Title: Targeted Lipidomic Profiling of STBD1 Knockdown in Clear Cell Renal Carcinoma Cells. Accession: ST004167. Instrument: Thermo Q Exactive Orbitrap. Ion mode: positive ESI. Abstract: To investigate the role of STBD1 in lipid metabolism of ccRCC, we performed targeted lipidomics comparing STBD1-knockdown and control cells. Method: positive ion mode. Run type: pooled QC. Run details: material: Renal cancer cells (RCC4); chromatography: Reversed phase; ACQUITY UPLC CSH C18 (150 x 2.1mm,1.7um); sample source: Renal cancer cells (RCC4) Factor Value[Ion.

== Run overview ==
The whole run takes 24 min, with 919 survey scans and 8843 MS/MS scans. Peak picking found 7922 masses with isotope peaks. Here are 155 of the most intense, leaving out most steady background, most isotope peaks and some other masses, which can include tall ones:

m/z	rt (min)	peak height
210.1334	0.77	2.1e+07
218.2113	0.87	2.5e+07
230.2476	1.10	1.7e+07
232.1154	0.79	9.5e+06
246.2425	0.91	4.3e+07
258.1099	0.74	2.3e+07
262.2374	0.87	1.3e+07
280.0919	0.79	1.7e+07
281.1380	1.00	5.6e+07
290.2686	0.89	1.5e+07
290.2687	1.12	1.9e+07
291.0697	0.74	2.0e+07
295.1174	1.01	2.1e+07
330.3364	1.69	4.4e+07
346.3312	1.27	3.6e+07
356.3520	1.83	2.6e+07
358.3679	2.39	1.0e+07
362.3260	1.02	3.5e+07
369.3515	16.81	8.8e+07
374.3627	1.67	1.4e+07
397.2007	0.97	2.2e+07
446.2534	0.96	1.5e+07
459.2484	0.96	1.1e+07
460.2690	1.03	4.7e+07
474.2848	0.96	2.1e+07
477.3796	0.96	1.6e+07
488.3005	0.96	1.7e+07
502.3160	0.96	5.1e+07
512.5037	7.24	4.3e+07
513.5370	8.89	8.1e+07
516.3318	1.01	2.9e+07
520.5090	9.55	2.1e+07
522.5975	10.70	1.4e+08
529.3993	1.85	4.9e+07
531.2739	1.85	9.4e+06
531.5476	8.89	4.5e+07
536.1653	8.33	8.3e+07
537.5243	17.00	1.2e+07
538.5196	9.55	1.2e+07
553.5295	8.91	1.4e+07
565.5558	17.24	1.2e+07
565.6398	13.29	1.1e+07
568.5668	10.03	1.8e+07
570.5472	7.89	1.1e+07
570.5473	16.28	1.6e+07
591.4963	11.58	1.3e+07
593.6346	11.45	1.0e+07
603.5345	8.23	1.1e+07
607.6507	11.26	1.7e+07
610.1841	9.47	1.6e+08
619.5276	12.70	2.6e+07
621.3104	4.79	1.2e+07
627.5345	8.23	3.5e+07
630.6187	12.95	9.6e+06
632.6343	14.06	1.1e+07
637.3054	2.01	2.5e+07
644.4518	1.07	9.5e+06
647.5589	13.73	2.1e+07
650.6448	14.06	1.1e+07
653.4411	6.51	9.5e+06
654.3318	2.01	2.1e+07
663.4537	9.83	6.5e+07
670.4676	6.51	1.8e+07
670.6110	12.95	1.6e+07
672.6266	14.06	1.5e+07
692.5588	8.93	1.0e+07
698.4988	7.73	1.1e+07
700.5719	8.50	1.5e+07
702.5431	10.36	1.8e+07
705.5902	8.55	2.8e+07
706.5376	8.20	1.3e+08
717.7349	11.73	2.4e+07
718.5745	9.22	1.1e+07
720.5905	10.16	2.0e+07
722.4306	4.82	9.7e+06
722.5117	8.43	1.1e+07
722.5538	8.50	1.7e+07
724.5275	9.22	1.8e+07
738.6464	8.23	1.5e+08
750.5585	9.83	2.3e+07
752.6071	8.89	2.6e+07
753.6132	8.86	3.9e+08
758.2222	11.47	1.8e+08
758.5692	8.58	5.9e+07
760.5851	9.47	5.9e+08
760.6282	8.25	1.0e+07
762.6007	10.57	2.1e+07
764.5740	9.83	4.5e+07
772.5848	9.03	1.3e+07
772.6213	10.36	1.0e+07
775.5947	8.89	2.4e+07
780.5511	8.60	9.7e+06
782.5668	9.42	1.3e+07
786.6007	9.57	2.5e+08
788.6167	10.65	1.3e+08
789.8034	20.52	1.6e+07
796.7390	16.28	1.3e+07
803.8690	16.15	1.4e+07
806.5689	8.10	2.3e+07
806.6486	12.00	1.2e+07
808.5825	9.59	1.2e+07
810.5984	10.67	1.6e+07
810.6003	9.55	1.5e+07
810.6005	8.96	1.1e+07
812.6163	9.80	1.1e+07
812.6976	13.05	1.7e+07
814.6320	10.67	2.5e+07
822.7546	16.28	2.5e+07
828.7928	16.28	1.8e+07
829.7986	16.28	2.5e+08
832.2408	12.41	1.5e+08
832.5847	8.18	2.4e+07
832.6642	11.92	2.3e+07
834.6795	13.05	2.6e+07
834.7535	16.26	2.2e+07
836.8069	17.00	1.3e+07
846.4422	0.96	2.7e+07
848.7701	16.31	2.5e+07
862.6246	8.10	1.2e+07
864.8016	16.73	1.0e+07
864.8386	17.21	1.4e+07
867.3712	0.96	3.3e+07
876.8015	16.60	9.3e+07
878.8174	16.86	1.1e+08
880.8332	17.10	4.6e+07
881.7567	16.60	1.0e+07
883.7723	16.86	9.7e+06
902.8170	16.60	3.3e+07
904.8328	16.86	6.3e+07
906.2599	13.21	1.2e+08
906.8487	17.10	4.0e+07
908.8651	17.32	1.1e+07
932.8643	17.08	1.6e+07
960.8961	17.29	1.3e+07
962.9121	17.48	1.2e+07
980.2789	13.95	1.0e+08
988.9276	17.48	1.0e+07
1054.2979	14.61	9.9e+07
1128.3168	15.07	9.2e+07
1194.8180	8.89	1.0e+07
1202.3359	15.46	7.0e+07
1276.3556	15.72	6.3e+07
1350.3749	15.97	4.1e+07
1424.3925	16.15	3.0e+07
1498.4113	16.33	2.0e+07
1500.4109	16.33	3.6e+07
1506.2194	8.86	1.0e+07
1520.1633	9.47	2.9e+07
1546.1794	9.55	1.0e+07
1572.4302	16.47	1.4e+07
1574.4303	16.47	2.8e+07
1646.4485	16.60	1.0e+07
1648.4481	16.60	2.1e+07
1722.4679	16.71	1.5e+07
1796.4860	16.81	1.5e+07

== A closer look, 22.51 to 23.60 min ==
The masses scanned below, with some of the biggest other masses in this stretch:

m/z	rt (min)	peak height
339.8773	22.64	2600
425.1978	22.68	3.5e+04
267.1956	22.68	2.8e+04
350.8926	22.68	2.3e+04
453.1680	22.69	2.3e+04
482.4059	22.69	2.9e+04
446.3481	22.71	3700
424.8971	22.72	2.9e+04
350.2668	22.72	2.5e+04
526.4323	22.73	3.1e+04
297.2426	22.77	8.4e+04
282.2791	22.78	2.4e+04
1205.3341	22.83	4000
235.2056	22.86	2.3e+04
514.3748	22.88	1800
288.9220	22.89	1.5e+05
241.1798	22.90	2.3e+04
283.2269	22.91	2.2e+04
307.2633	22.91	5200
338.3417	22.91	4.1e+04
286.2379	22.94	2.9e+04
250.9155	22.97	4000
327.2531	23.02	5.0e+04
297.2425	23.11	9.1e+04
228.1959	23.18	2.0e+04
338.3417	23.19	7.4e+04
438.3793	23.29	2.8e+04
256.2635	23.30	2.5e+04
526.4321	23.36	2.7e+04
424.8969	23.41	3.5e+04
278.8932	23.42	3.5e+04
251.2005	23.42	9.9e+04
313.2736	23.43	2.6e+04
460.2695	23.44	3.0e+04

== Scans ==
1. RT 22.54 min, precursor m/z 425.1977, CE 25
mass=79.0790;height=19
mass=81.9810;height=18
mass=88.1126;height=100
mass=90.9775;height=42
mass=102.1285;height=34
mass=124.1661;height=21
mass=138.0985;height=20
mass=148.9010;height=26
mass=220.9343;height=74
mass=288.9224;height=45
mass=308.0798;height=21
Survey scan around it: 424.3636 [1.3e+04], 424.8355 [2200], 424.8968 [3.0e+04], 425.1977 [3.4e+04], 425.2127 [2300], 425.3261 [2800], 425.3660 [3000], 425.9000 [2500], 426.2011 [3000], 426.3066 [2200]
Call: Small ions: 102.1285 C6H16N+, 88.1126 C5H14N+. The spectrum may be mixed.

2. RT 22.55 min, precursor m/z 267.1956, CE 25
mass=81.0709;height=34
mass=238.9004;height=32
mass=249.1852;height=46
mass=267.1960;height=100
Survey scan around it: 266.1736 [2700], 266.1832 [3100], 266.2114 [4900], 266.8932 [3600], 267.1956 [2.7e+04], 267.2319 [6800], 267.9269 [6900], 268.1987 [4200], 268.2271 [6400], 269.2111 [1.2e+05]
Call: The ion is C16H27O3+.
Chance of each structure for C16H26O3 [M+H]+: Malfilanol B, COC(=O)C1=CC2CC(C)(C)CCC(C)(O)C2CC1, p=0.24 | CC12OC3(CCCCC3)C(C)(OC13CCCCC3)O2, p=0.04 | CC(CO)C1CCC(C)C2CCC3(C)C=CC12OO3, p=0.03 | not listed, p=0.69
Peaks: 81.0709 = C6H9+ | 249.1852 = C16H25O2+ | 267.1960 = precursor

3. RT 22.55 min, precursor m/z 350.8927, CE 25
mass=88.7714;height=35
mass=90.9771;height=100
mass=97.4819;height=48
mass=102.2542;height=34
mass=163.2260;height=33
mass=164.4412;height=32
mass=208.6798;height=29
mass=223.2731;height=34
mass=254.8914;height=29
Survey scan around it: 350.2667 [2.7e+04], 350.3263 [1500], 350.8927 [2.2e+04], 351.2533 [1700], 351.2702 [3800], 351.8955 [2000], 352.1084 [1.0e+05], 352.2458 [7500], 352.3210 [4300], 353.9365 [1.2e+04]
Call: Likely inorganic or metal-containing ion. This scan alone may not settle the call.

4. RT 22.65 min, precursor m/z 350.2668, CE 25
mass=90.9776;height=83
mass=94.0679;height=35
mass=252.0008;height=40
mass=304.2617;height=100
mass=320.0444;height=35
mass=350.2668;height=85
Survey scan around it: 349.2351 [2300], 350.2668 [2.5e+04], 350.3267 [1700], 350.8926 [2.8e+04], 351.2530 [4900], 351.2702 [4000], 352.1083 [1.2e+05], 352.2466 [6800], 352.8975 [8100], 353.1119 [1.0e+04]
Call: Tentative composition C19H37NNaO3+.

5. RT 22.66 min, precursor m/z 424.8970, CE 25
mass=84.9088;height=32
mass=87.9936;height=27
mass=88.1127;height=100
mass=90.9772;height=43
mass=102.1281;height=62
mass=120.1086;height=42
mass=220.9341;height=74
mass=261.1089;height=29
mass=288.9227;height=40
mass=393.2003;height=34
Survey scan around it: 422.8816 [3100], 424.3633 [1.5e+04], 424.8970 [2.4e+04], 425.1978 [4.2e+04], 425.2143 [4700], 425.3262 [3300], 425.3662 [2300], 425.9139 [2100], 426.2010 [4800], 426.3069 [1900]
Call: Likely inorganic or metal-containing ion. The spectrum may be mixed.

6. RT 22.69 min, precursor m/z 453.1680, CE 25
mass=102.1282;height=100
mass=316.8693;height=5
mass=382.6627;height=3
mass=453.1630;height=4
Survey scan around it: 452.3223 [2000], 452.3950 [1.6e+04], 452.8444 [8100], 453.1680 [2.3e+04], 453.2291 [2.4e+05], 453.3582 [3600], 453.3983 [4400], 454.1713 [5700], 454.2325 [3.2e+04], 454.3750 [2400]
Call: Tentative composition C24H30KO6+. This ion alone may not settle the call. Much of the strong signal is not assigned to this ion. The spectrum may be mixed.

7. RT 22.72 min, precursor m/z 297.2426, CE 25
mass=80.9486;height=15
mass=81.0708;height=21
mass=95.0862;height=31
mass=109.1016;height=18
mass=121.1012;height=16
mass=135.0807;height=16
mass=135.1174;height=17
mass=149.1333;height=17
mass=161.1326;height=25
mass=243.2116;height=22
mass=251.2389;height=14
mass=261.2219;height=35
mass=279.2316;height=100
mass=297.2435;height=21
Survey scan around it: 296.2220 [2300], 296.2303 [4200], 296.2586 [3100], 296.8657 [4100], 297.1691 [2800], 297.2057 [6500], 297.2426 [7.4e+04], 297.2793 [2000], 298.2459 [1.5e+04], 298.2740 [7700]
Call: The ion is C18H33O3+.
Peaks: 81.0708 = C6H9+ | 95.0862 = C7H11+ | 109.1016 = C8H13+ | 121.1012 = C9H13+ | 135.0807 = C9H11O+ | 135.1174 = C10H15+ | 149.1333 = C11H17+ | 161.1326 = C12H17+ | 243.2116 = C18H27+ | 251.2389 = C17H31O+ | 261.2219 = C18H29O+ | 297.2435 = precursor

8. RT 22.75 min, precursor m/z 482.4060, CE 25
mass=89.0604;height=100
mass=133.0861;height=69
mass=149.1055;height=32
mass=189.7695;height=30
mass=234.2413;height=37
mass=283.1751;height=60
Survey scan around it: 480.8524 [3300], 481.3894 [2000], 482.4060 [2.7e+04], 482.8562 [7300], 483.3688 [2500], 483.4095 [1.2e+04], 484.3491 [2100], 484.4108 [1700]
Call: The ion is C25H56NO7+. Likely class: Organooxygen compounds.

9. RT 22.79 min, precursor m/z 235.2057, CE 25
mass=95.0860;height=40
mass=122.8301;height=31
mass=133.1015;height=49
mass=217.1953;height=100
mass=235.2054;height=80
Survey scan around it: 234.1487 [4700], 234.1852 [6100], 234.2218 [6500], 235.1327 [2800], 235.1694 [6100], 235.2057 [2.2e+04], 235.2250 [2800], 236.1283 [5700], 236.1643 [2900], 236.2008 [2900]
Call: The ion is C16H27O+.
Chance of each structure for C16H26O [M+H]+: CC1CC(C)(C)C2=CCC3(C)OC3C2C1(C)C, p=0.24 | C=C1CC2(C)OC3(CC2C(C)C)C(C)CCC13, p=0.09 | 2-butyl-4-prop-2-enyl-1-oxaspiro[4.5]dec-3-ene, C=CCC1=CC(CCCC)OC12CCCCC2, p=0.06 | not listed, p=0.61
Peaks: 95.0860 = C7H11+ | 133.1015 = C10H13+ | 217.1953 = C16H25+ | 235.2054 = precursor

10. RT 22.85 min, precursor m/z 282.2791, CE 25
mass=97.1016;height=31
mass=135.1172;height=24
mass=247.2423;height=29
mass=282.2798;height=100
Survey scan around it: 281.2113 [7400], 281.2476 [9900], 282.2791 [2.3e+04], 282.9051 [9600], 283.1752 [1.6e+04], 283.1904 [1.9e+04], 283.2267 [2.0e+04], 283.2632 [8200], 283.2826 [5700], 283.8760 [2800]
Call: The ion is C18H36NO+.
Peaks: 97.1016 = C7H13+ | 135.1172 = C10H15+ | 247.2423 = C18H31+ | 282.2798 = precursor

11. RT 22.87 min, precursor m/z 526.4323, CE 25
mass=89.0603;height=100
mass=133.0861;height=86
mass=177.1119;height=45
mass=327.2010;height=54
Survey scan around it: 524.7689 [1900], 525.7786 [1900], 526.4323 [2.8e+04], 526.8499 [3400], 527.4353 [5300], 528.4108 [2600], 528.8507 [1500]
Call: C27H60NO8+; most likely C27H56O8 as [M+NH4]+. No structure assigned. Likely class: Organooxygen compounds.
Chance of each structure for C27H56O8 [M+NH4]+: CCCCCCCCCCCCCOCCOCCOCCOCCOCCOCCOCCO, p=0.19 | CCCCCCCCCCCC(C)OCCOCCOCCOCCOCCOCCOCCO (in silico), p=0.10 | not listed, p=0.71

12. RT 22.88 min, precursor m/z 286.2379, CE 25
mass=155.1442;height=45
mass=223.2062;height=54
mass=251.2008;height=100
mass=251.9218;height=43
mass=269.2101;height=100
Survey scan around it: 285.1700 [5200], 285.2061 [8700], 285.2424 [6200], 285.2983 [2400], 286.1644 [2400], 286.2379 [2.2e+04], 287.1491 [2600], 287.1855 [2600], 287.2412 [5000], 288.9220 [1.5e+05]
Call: The ion is C16H32NO3+.
Peaks: 155.1442 = C10H19O+ | 223.2062 = C15H27O+ | 251.2008 = C16H27O2+

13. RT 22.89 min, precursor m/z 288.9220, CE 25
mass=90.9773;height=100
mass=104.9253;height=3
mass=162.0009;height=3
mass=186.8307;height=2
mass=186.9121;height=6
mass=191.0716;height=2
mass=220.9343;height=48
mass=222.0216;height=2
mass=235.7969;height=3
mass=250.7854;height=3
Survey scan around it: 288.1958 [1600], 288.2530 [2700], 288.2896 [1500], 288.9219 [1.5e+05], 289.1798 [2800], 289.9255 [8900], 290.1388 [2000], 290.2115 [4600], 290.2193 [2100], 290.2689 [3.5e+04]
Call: Likely inorganic or metal-containing ion.

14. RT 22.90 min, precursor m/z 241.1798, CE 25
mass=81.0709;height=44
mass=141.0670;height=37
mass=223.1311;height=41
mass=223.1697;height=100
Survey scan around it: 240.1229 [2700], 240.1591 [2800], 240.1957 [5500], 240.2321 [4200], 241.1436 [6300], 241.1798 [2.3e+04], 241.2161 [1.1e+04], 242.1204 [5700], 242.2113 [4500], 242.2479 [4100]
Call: Tentative composition C14H25O3+.
Chance of each structure for C14H24O3 [M+H]+: 1-cyclohexyl-4-propan-2-yl-2,6,7-trioxabicyclo[2.2.2]octane, CC(C)C12COC(C3CCCCC3)(OC1)OC2, p=0.12 | 4,10-dimethyl-5,7,9-trioxadispiro[5.1.58.26]pentadecane, CC1CCCC2(CCC3(CCCC(C)O3)O2)O1, p=0.06 | C=CCC1(CC(C)=CCO)COC(C)(C)OC1, p=0.04 | not listed, p=0.78
Peaks: 81.0709 = C6H9+ | 223.1697 = C14H23O2+

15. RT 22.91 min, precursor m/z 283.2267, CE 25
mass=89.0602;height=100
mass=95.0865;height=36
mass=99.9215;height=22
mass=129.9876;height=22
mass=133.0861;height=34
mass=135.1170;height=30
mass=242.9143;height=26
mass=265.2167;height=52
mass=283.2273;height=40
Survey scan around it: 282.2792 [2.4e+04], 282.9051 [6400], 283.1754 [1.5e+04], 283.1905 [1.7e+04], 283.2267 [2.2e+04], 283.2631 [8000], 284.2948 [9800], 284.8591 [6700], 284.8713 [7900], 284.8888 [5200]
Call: C17H31O3+; most likely C17H30O3 as [M+H]+. No structure assigned. The spectrum may be mixed.
Peaks: 95.0865 = C7H11+ | 135.1170 = C10H15+ | 265.2167 = C17H29O2+ | 283.2273 = precursor

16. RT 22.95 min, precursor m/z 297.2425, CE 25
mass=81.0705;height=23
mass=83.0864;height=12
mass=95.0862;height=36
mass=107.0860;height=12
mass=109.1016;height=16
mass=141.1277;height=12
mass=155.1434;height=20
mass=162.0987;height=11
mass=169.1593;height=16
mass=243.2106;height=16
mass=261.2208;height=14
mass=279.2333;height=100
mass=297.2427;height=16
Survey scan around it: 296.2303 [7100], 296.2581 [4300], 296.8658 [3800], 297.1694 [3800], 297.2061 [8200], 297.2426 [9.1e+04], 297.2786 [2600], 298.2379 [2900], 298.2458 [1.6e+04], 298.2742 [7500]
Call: The ion is C18H33O3+.
Peaks: 81.0705 = C6H9+ | 83.0864 = C6H11+ | 95.0862 = C7H11+ | 107.0860 = C8H11+ | 109.1016 = C8H13+ | 141.1277 = C9H17O+ | 155.1434 = C10H19O+ | 169.1593 = C11H21O+ | 279.2333 = C18H31O2+ | 297.2427 = precursor

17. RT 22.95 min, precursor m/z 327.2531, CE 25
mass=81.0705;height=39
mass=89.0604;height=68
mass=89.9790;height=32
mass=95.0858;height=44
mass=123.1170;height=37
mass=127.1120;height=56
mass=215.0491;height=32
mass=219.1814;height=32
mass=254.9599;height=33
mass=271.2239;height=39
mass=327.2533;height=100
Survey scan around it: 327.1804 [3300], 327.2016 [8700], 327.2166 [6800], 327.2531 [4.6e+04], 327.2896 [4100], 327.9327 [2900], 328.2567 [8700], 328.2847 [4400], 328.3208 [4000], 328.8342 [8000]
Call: The ion is C19H35O4+.
Peaks: 81.0705 = C6H9+ | 95.0858 = C7H11+ | 123.1170 = C9H15+ | 127.1120 = C8H15O+ | 327.2533 = precursor

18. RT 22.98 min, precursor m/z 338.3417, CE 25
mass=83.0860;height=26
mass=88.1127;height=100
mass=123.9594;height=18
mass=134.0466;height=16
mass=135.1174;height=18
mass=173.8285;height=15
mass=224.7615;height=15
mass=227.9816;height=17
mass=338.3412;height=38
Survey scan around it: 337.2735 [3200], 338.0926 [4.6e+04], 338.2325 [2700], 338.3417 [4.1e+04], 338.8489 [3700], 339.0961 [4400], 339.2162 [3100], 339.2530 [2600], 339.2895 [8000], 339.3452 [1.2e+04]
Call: The ion is C22H44NO+.
Peaks: 83.0860 = C6H11+ | 88.1127 = C5H14N+ | 135.1174 = C10H15+ | 338.3412 = precursor

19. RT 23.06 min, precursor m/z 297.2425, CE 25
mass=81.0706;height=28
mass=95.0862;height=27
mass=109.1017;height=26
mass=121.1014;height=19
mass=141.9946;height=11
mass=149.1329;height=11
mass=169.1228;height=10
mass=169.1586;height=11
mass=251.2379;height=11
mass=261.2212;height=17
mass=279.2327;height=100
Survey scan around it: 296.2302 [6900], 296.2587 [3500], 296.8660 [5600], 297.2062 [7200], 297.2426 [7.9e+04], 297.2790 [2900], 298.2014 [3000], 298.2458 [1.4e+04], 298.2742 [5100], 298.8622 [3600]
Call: The ion is C18H33O3+.
Peaks: 81.0706 = C6H9+ | 95.0862 = C7H11+ | 109.1017 = C8H13+ | 121.1014 = C9H13+ | 149.1329 = C11H17+ | 169.1228 = C10H17O2+ | 169.1586 = C11H21O+ | 251.2379 = C17H31O+ | 279.2327 = C18H31O2+

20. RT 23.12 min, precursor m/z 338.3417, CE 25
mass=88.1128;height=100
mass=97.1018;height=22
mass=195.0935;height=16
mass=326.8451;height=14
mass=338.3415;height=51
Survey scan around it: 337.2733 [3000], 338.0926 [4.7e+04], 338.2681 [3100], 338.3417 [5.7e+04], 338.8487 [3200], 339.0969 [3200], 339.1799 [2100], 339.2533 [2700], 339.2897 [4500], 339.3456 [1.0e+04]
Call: The ion is C22H44NO+.
Chance of each structure for C22H43NO [M+H]+: N-pentylheptadec-9-enamide, CCCCCCCC=CCCCCCCCC(=O)NCCCCC, p=0.27 | N,N-dipentyldodec-2-enamide, CCCCCCCCCC=CC(=O)N(CCCCC)CCCCC, p=0.03 | not listed, p=0.70
Peaks: 88.1128 = C5H14N+ | 97.1018 = C7H13+ | 338.3415 = precursor

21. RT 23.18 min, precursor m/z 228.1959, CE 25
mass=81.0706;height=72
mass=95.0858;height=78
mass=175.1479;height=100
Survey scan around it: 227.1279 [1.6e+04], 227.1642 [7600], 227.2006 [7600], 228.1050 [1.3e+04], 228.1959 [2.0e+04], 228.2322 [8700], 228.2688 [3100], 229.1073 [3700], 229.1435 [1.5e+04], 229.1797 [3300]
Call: The ion is C13H26NO2+.
Peaks: 81.0706 = C6H9+ | 95.0858 = C7H11+ | 175.1479 = C13H19+

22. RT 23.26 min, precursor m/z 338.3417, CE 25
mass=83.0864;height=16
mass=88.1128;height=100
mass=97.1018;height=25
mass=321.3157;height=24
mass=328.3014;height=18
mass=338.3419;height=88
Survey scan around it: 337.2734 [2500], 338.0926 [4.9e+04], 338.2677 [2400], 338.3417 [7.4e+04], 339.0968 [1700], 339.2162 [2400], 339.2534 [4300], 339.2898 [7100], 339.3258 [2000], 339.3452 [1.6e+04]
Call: C22H44NO+; most likely C22H43NO as [M+H]+. No structure assigned.
Chance of each structure for C22H43NO [M+H]+: N-pentylheptadec-9-enamide, CCCCCCCC=CCCCCCCCC(=O)NCCCCC, p=0.47 | not listed, p=0.53
Peaks: 83.0864 = C6H11+ | 88.1128 = C5H14N+ | 97.1018 = C7H13+ | 321.3157 = C22H41O+ | 338.3419 = precursor

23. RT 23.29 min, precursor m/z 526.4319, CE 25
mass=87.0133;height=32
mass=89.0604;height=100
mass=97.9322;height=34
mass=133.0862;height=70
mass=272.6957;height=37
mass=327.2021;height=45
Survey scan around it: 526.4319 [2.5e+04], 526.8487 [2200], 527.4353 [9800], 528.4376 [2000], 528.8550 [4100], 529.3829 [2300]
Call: C27H60NO8+; most likely C27H56O8 as [M+NH4]+. No structure assigned. Likely class: Organooxygen compounds.
Peaks: 327.2021 = C14H31O8+

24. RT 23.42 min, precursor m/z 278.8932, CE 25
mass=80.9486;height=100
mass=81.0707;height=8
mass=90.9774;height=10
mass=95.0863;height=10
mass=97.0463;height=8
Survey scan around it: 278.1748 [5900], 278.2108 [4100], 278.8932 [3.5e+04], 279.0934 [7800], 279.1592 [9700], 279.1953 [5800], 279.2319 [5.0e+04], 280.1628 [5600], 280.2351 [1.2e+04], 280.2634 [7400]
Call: Likely inorganic or metal-containing ion. This scan alone may not settle the call. The spectrum may be mixed.

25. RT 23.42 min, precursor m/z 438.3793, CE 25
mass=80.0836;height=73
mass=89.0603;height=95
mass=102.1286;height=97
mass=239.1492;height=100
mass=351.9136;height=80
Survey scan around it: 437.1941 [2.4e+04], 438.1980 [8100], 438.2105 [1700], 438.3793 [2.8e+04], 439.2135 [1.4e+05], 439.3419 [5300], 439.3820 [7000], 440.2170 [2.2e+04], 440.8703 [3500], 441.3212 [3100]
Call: Tentative composition C23H52NO6+. This scan alone may not settle the call.
Peaks: 239.1492 = C10H23O6+

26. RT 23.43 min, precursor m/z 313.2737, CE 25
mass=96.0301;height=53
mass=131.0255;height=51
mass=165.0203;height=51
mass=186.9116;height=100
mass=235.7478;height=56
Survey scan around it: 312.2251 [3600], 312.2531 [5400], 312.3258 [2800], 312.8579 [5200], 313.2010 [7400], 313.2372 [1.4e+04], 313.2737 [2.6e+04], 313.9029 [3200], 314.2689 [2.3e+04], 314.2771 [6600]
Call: Tentative composition C19H37O3+. This scan alone may not settle the call. Much of the strong signal is not assigned to this ion. The spectrum may be mixed.

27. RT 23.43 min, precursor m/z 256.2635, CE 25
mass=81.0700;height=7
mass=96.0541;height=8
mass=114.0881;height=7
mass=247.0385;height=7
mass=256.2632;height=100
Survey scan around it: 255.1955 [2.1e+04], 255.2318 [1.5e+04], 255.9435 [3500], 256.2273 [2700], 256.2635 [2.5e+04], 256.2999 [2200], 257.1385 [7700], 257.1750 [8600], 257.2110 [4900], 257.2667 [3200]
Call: Tentative composition C16H34NO+. This scan alone may not settle the call.

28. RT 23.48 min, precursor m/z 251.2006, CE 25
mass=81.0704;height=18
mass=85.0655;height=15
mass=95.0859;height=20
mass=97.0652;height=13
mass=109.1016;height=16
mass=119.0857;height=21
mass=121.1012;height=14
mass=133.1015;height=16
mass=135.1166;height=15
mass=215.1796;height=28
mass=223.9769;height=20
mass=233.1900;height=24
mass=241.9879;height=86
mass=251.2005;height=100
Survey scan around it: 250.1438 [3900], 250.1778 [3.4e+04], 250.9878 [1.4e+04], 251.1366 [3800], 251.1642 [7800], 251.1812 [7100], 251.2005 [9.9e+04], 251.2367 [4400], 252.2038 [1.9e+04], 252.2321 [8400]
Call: The ion is C16H27O2+.
Peaks: 81.0704 = C6H9+ | 85.0655 = C5H9O+ | 95.0859 = C7H11+ | 97.0652 = C6H9O+ | 109.1016 = C8H13+ | 119.0857 = C9H11+ | 121.1012 = C9H13+ | 133.1015 = C10H13+ | 135.1166 = C10H15+ | 215.1796 = C16H23+ | 251.2005 = precursor

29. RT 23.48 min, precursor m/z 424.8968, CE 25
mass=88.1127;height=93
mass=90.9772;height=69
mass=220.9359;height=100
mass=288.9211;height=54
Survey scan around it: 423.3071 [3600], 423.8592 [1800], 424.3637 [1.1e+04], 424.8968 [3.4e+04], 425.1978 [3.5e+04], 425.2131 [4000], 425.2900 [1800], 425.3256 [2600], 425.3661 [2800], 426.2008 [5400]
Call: Likely inorganic or metal-containing ion. The spectrum may be mixed.

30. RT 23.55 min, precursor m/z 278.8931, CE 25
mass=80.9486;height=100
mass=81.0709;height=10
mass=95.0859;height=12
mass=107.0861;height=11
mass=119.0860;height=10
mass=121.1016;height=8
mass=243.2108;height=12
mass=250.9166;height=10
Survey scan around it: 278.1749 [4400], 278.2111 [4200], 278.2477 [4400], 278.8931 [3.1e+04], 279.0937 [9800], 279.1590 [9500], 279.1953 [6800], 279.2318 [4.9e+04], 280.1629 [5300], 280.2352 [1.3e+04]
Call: Unknown. The spectrum may be mixed.

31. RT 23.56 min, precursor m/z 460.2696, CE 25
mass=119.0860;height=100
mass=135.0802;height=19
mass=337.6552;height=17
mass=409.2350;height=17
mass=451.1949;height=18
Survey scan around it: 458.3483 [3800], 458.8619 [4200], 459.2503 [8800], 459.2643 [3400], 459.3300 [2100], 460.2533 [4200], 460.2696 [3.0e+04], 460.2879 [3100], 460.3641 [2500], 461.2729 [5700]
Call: Small ions: 119.0860 C9H11+. Formula candidates: C18H44N3O6P2+ 0.18.

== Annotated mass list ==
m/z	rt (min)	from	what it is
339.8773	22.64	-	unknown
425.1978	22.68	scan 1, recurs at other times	unknown (perhaps background, or a peak's tail)
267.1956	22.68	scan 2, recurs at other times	C16H27O3+ (perhaps background, or a peak's tail)
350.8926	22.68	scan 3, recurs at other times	probably an inorganic or metal-containing ion (perhaps background, or a peak's tail)
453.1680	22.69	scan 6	tentatively C24H30KO6+ (the spectrum may be mixed)
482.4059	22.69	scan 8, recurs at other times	C25H56NO7+ (perhaps background, or a peak's tail)
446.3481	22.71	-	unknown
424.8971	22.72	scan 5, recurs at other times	probably an inorganic or metal-containing ion (perhaps background, or a peak's tail)
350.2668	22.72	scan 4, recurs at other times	tentatively C19H37NNaO3+ (perhaps background, or a peak's tail)
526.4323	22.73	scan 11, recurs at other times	probably C27H56O8 [M+NH4]+ (perhaps background, or a peak's tail)
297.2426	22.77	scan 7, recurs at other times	C18H33O3+ (perhaps background, or a peak's tail)
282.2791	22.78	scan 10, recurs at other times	C18H36NO+ (perhaps background, or a peak's tail)
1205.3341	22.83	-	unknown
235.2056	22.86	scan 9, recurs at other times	C16H27O+ (perhaps background, or a peak's tail)
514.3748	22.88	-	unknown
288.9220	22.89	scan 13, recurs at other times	probably an inorganic or metal-containing ion (perhaps background, or a peak's tail)
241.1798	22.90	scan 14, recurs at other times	tentatively C14H25O3+ (perhaps background, or a peak's tail)
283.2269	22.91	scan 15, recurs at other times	probably C17H30O3 [M+H]+ (the spectrum may be mixed) (perhaps background, or a peak's tail)
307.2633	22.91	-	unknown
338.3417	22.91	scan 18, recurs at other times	C22H44NO+ (perhaps background, or a peak's tail)
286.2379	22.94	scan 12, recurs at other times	C16H32NO3+ (perhaps background, or a peak's tail)
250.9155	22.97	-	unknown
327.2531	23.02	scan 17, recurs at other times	C19H35O4+ (perhaps background, or a peak's tail)
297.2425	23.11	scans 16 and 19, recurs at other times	C18H33O3+ (perhaps background, or a peak's tail)
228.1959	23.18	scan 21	C13H26NO2+
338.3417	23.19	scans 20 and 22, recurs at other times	probably C22H43NO [M+H]+ (perhaps background, or a peak's tail)
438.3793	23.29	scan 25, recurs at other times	tentatively C23H52NO6+ (perhaps background, or a peak's tail)
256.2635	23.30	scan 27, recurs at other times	tentatively C16H34NO+ (perhaps background, or a peak's tail)
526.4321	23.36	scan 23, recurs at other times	probably C27H56O8 [M+NH4]+ (perhaps background, or a peak's tail)
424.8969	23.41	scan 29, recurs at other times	probably an inorganic or metal-containing ion (perhaps background, or a peak's tail)
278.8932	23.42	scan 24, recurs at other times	probably an inorganic or metal-containing ion (perhaps background, or a peak's tail)
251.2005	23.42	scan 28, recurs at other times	C16H27O2+ (perhaps background, or a peak's tail)
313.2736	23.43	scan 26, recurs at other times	tentatively C19H37O3+ (the spectrum may be mixed) (perhaps background, or a peak's tail)
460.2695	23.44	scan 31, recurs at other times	unknown (perhaps background, or a peak's tail)